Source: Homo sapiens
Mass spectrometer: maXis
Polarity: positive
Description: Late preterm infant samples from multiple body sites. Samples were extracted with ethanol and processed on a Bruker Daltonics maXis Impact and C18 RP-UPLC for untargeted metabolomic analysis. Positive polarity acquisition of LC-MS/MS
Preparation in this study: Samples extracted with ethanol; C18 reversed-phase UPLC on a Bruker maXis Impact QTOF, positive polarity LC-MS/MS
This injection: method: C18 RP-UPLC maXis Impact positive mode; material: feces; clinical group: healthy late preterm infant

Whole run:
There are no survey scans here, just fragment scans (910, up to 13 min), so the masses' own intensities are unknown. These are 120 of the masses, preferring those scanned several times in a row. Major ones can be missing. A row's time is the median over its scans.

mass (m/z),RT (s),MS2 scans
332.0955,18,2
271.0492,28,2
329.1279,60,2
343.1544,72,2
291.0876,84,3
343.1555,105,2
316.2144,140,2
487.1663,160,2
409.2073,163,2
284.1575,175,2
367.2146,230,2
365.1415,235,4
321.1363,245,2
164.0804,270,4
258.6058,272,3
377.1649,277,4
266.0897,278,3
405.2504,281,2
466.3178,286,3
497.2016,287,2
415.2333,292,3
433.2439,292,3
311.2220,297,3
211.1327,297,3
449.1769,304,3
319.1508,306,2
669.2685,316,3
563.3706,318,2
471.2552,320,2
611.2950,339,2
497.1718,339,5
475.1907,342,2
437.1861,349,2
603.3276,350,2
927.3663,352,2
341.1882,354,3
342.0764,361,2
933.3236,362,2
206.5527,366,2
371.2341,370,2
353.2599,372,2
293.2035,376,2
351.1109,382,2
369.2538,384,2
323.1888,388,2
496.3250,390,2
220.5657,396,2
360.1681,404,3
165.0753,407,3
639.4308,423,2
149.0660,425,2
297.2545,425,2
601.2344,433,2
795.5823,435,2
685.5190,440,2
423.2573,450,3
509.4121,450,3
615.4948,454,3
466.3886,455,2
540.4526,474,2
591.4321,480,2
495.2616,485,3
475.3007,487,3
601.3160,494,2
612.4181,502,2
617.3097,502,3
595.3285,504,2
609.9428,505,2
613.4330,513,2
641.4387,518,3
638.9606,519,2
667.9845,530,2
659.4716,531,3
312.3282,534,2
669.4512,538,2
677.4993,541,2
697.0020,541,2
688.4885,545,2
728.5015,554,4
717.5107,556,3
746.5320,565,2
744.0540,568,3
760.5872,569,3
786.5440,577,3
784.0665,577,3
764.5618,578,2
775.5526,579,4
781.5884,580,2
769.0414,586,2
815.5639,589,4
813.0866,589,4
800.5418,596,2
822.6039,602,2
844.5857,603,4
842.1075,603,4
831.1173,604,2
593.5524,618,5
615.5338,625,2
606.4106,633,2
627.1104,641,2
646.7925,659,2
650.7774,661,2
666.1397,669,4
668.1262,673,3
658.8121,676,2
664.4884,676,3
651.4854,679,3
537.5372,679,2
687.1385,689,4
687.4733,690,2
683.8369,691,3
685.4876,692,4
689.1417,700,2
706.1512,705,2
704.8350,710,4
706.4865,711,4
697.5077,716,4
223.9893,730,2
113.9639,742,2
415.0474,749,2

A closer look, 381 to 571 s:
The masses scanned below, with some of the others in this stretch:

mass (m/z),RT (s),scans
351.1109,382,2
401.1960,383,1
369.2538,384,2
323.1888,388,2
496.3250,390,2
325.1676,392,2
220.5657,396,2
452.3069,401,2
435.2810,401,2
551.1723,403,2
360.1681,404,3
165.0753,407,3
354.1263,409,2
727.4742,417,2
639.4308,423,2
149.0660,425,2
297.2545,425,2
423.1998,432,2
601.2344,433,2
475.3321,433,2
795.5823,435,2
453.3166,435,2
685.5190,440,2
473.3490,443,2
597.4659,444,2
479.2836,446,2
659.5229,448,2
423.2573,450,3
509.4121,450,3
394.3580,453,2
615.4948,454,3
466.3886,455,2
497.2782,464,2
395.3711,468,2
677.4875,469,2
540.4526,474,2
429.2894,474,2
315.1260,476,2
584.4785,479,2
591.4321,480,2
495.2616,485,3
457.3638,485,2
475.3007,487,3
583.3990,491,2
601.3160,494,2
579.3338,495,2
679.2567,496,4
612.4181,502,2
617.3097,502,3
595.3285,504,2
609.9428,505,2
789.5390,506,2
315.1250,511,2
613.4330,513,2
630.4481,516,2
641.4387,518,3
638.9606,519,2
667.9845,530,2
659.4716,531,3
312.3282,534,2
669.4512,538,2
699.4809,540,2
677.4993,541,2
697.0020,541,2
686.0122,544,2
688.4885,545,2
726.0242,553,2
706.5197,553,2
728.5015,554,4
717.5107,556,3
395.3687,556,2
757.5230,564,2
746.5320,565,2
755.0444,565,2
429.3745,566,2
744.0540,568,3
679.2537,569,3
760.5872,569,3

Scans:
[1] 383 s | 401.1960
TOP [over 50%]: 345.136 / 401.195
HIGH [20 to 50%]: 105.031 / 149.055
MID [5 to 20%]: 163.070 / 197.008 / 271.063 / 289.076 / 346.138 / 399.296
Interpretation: Mass differences fit C4H8 to 345.136.

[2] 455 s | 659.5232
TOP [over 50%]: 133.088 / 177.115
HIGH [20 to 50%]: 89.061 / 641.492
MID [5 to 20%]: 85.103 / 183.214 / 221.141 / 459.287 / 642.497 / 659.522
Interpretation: Ranked ion formulas (unconfirmed): C36H71N2O8+, score 0.23. By mass alone: 89.061 C4H9O2+, 85.103 C6H13+.

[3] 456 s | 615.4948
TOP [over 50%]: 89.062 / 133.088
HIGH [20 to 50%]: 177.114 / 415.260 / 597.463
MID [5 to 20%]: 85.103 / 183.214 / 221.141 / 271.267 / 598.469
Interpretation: Ranked ion formulas (unconfirmed): C34H67N2O7+, score 0.70. By mass alone: 89.062 C4H9O2+, 85.103 C6H13+.

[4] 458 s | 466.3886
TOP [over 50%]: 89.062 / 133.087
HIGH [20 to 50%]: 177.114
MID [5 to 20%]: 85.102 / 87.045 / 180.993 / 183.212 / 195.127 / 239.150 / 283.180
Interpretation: By mass alone: 89.062 C4H9O2+, 87.045 C4H7O2+, 85.102 C6H13+.

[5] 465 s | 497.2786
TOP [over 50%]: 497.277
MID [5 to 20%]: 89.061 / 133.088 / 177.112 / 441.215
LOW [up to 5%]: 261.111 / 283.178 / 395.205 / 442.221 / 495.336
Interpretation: Best ion formula, uncertain: C24H42NaO9+. This scan alone may not settle the call.

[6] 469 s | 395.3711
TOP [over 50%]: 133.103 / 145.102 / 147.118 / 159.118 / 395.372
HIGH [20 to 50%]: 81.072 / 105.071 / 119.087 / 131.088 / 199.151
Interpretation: Likely formula C29H50O2 ([M+H-2H2O]+, ion C29H47+). Class: Steroids and steroid derivatives.

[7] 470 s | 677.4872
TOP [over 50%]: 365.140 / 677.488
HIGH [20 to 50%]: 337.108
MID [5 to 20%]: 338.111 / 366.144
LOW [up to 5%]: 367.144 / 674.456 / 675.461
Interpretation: Best ion formula, uncertain: C34H70NaO11+. This ion alone may not settle the call.

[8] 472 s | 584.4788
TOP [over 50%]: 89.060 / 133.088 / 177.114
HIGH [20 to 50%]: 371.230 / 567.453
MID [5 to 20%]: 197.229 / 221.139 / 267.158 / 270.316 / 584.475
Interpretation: Tentatively CCCCCCCCCCCCCCOCCOCCOCCOCCOCCOCCOCCOCCO or a related isomer (C30H62O9, [M+NH4]+). This scan alone may not settle the call.

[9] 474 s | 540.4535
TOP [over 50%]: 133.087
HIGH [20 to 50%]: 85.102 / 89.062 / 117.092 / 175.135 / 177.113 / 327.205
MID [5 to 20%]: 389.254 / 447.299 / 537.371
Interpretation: Best ion formula, uncertain: C28H62NO8+. This scan alone may not settle the call.

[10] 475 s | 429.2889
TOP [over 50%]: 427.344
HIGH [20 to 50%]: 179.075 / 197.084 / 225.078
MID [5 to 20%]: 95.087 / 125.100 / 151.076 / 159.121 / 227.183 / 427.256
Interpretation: Best ion formula, uncertain: C23H41O7+. This scan alone may not settle the call. Some main peaks are unassigned, so the spectrum may be mixed.

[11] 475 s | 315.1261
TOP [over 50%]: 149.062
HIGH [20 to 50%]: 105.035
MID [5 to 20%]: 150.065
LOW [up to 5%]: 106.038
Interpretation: [M+H]+ of C18H18O5; probably Diethylene glycol dibenzoate, O=C(OCCOCCOC(=O)c1ccccc1)c1ccccc1 or a near isomer.
Candidates for C18H18O5 [M+H]+, with the chance of each:
  Diethylene glycol dibenzoate, O=C(OCCOCCOC(=O)c1ccccc1)c1ccccc1: 0.45
  other: 0.55

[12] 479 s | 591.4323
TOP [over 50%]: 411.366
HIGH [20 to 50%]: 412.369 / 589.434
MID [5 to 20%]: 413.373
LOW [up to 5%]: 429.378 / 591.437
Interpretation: Best ion formula, uncertain: C35H59O7+. This scan alone may not settle the call.
Candidates for C35H58O7 [M+H]+, with the chance of each:
  CCC(CCC(C)C1CCC2C3C(=O)C=C4CC(OC5OC(CO)C(O)C(O)C5O)CCC4(C)C3CCC12C)C(C)C: 0.18
  other: 0.82

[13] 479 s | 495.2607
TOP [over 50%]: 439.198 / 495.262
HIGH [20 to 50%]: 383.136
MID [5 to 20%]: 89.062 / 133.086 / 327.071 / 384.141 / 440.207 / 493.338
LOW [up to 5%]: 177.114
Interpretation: Ranked ion formulas (unconfirmed): C26H39O9+, score 0.16. Mass differences fit C4H8 to 439.198. By mass alone: 89.062 C4H9O2+.

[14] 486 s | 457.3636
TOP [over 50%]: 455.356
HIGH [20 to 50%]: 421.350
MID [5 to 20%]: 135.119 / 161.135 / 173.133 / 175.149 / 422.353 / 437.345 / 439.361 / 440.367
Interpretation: Best ion formula, uncertain: C30H47O3+. What was isolated is the M+2 isotope of that ion.

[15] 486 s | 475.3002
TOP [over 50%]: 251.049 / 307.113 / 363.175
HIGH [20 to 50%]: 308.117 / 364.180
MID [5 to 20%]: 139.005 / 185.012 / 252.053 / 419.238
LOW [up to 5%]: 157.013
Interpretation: Likely formula C28H43O4P ([M+H]+, ion C28H44O4P+).

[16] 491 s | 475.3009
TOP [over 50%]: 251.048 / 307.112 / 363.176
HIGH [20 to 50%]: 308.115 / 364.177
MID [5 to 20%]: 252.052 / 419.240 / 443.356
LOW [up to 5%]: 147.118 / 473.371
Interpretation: Likely formula C28H43O4P ([M+H]+, ion C28H44O4P+). Class: Organic phosphoric acids and derivatives.

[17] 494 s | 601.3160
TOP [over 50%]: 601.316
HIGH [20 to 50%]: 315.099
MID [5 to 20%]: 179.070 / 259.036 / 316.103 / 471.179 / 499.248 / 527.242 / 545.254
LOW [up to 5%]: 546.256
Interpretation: Likely formula C28H51O10P ([M+Na]+, ion C28H51NaO10P+). This scan alone may not settle the call.

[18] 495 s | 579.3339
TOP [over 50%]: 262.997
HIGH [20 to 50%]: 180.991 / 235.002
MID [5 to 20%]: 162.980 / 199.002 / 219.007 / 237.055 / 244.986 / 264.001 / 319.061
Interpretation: Comes out with scan 17, and together they fit one molecule, C28H51O10P, as [M+Na]+ there and [M+H]+ here. The ion is then C28H52O10P+.

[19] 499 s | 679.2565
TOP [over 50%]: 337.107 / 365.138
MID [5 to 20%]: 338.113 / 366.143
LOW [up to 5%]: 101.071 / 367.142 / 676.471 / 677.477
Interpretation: Ranked ion formulas (unconfirmed): C40H39O10+, score 0.20.

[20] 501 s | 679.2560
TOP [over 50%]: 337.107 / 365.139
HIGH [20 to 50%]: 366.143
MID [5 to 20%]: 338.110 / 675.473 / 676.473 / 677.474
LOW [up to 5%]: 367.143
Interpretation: Ranked ion formulas (unconfirmed): C40H39O10+, score 0.14; C33H43O15+, score 0.08.

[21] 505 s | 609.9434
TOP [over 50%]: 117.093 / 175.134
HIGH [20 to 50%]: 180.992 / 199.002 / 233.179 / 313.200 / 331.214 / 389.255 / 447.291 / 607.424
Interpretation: By mass alone: 117.093 C6H13O2+.

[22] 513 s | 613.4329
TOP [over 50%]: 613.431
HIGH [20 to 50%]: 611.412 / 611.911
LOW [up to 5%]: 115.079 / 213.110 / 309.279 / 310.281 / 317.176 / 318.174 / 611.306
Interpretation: Composition C32H62NaO9+; not identified further. This ion alone may not settle the call.

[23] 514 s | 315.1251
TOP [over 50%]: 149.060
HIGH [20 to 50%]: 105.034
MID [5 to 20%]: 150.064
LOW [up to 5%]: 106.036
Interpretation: [M+H]+ of C18H18O5; probably Diethylene glycol dibenzoate, O=C(OCCOCCOC(=O)c1ccccc1)c1ccccc1 or a near isomer.
Candidates for C18H18O5 [M+H]+, with the chance of each:
  Diethylene glycol dibenzoate, O=C(OCCOCCOC(=O)c1ccccc1)c1ccccc1: 0.45
  other: 0.55

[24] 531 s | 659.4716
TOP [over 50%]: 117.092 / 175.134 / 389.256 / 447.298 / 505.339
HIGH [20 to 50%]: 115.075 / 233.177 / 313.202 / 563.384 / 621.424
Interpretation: No annotation.

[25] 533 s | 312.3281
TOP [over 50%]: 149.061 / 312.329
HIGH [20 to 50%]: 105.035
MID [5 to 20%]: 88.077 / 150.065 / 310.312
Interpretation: Composition C20H42NO+; not identified further. This scan alone may not settle the call.

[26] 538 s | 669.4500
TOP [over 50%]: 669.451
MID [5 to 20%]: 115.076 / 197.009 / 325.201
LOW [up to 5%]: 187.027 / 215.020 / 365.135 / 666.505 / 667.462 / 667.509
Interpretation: Best ion formula, uncertain: C35H67NaO8P+. This ion alone may not settle the call.

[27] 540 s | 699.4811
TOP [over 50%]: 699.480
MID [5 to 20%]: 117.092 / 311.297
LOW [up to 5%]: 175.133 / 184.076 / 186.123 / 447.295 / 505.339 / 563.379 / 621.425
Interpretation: Best ion formula, uncertain: C38H69NO8P+. What was isolated is the M+1 isotope of that ion.

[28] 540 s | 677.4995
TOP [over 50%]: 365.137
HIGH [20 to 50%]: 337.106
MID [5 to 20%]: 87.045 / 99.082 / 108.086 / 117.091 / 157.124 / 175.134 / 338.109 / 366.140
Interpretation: Best ion formula, uncertain: C37H70N2NaO7+. This scan alone may not settle the call.

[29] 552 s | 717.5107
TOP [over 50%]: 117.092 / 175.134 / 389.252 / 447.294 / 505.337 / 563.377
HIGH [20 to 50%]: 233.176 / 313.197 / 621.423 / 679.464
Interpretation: Ranked ion formulas (unconfirmed): C46H69O6+, score 0.15.

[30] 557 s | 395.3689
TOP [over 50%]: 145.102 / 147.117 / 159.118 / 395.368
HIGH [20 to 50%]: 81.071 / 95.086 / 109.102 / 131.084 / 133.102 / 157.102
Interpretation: Best ion formula, uncertain: C29H47+. Class: Steroids and steroid derivatives.
Candidates, with the chance of each:
  Ikshusterol, CCC(CCC(C)C1CCC2C3C(O)C=C4CC(O)CCC4(C)C3CCC12C)C(C)C as [M+H-2H2O]+: 0.19
  Stigmast-4-ene-3,6-diol, CCC(CCC(C)C1CCC2C3CC(O)C4=CC(O)CCC4(C)C3CCC12C)C(C)C as [M+H-2H2O]+: 0.04
  CCC(CCC(C)C1CCC2C3C=CC4=CC=CCC4(C)C3CCC12C)C(C)C as [M+H]+: 0.04
  other: 0.73

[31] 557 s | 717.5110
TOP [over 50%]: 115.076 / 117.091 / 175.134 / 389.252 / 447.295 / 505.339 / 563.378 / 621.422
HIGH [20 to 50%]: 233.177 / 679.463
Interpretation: Unknown.

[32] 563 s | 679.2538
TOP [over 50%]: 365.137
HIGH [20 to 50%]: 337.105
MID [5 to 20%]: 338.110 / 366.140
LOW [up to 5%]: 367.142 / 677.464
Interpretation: Ranked ion formulas (unconfirmed): C40H39O10+, score 0.12.

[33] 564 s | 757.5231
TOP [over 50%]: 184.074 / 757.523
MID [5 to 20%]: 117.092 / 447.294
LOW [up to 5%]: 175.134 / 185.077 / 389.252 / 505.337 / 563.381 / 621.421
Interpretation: Best ion formula, uncertain: C42H75N2NaO6P+. This ion alone may not settle the call.

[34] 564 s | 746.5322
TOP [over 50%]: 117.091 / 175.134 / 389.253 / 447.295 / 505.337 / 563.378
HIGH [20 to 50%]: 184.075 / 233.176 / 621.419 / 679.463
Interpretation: Ranked ion formulas (unconfirmed): C40H77NO9P+, score 0.34.

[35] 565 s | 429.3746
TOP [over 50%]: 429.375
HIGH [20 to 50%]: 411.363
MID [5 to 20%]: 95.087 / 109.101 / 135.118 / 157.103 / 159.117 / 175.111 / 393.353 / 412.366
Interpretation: Fragment formulas: 411.363 C29H47O+, 393.353 C29H45+, 175.111 C12H15O+, 95.087 C7H11+. Tentatively CCC(CCC(C)C1CCC2C3C(=O)C=C4CC(O)CCC4(C)C3CCC12C)C(C)C or a related isomer (C29H48O2, [M+H]+). Class: Steroids and steroid derivatives.
Candidates for C29H48O2 [M+H]+, with the chance of each:
  CCC(CCC(C)C1CCC2C3C(=O)C=C4CC(O)CCC4(C)C3CCC12C)C(C)C: 0.24
  6alpha-hydroxystigmast-4-en-3-one, CCC(CCC(C)C1CCC2C3CC(O)C4=CC(=O)CCC4(C)C3CCC12C)C(C)C: 0.10
  CCC(CCC(C)C1CCC2C3C(C=O)=C4CC(O)CCC4(C)C3CCC12C)C(C)C: 0.05
  other: 0.61

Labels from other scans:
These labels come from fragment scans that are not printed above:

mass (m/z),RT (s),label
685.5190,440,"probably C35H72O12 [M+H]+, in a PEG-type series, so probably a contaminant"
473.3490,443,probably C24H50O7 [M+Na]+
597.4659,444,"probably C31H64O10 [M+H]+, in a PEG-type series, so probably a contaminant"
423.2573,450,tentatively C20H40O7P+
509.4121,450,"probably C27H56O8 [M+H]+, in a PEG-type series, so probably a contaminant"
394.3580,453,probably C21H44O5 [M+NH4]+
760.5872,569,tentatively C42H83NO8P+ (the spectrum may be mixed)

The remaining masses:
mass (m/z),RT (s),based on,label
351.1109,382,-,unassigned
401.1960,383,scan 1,unassigned
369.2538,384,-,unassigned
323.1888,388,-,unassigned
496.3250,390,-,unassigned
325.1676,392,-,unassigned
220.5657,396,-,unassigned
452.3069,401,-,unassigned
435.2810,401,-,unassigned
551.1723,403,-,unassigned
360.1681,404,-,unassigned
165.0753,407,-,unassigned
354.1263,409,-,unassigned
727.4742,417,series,"probably a PEG-type polymer or detergent, one of a series 44.026 Da apart in neutral mass"
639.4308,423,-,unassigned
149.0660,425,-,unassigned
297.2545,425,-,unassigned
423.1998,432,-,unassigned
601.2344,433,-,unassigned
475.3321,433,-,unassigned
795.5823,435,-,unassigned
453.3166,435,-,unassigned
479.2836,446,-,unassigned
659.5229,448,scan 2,unassigned
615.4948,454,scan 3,unassigned
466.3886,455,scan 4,unassigned
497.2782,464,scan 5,tentatively C24H42NaO9+
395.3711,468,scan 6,probably C29H50O2 [M+H-2H2O]+
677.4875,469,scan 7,tentatively C34H70NaO11+
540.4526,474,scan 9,"tentatively C28H62NO8+, in a PEG-type series, so probably a contaminant"
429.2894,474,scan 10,tentatively C23H41O7+ (the spectrum may be mixed)
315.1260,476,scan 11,"likely Diethylene glycol dibenzoate or an isomer, C18H18O5 [M+H]+, usually a lab contaminant"
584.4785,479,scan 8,"tentatively CCCCCCCCCCCCCCOCCOCCOCCOCCOCCOCCOCCOCCO or an isomer, C30H62O9 [M+NH4]+, usually a lab contaminant"
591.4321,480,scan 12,tentatively C35H59O7+
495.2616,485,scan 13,unassigned
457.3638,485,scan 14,perhaps an isotope peak of C30H47O3+
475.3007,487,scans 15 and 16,probably C28H43O4P [M+H]+
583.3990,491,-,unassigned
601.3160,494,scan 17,probably C28H51O10P [M+Na]+
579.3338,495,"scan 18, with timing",probably [M+H]+ of the molecule that gives 601.3160 (C28H51O10P)
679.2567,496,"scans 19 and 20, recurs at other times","unassigned (perhaps background, or a peak's tail)"
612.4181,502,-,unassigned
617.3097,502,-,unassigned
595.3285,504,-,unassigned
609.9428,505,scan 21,unassigned
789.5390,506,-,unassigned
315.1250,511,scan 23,"likely Diethylene glycol dibenzoate or an isomer, C18H18O5 [M+H]+, usually a lab contaminant"
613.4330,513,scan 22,probably C32H62NaO9+
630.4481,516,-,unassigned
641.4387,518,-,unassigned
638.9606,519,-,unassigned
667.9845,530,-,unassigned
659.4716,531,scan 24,unassigned
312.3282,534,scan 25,probably C20H42NO+
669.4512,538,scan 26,tentatively C35H67NaO8P+
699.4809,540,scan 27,perhaps an isotope peak of C38H69NO8P+
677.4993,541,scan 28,tentatively C37H70N2NaO7+
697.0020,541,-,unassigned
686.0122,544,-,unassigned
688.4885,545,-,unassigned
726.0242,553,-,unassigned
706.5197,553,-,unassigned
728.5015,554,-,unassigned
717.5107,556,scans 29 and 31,unassigned
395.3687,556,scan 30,tentatively C29H47+
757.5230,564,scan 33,tentatively C42H75N2NaO6P+
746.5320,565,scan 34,unassigned
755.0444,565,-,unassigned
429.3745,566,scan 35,"tentatively CCC(CCC(C)C1CCC2C3C(=O)C=C4CC(O)CCC4(C)C3CCC12C)C(C)C or an isomer, C29H48O2 [M+H]+"
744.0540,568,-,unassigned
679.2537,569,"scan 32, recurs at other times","unassigned (perhaps background, or a peak's tail)"

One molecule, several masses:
- At 494 s, 2 masses probably come from one molecule, C28H51O10P: 601.3160 [M+Na]+ and 579.3338 [M+H]+.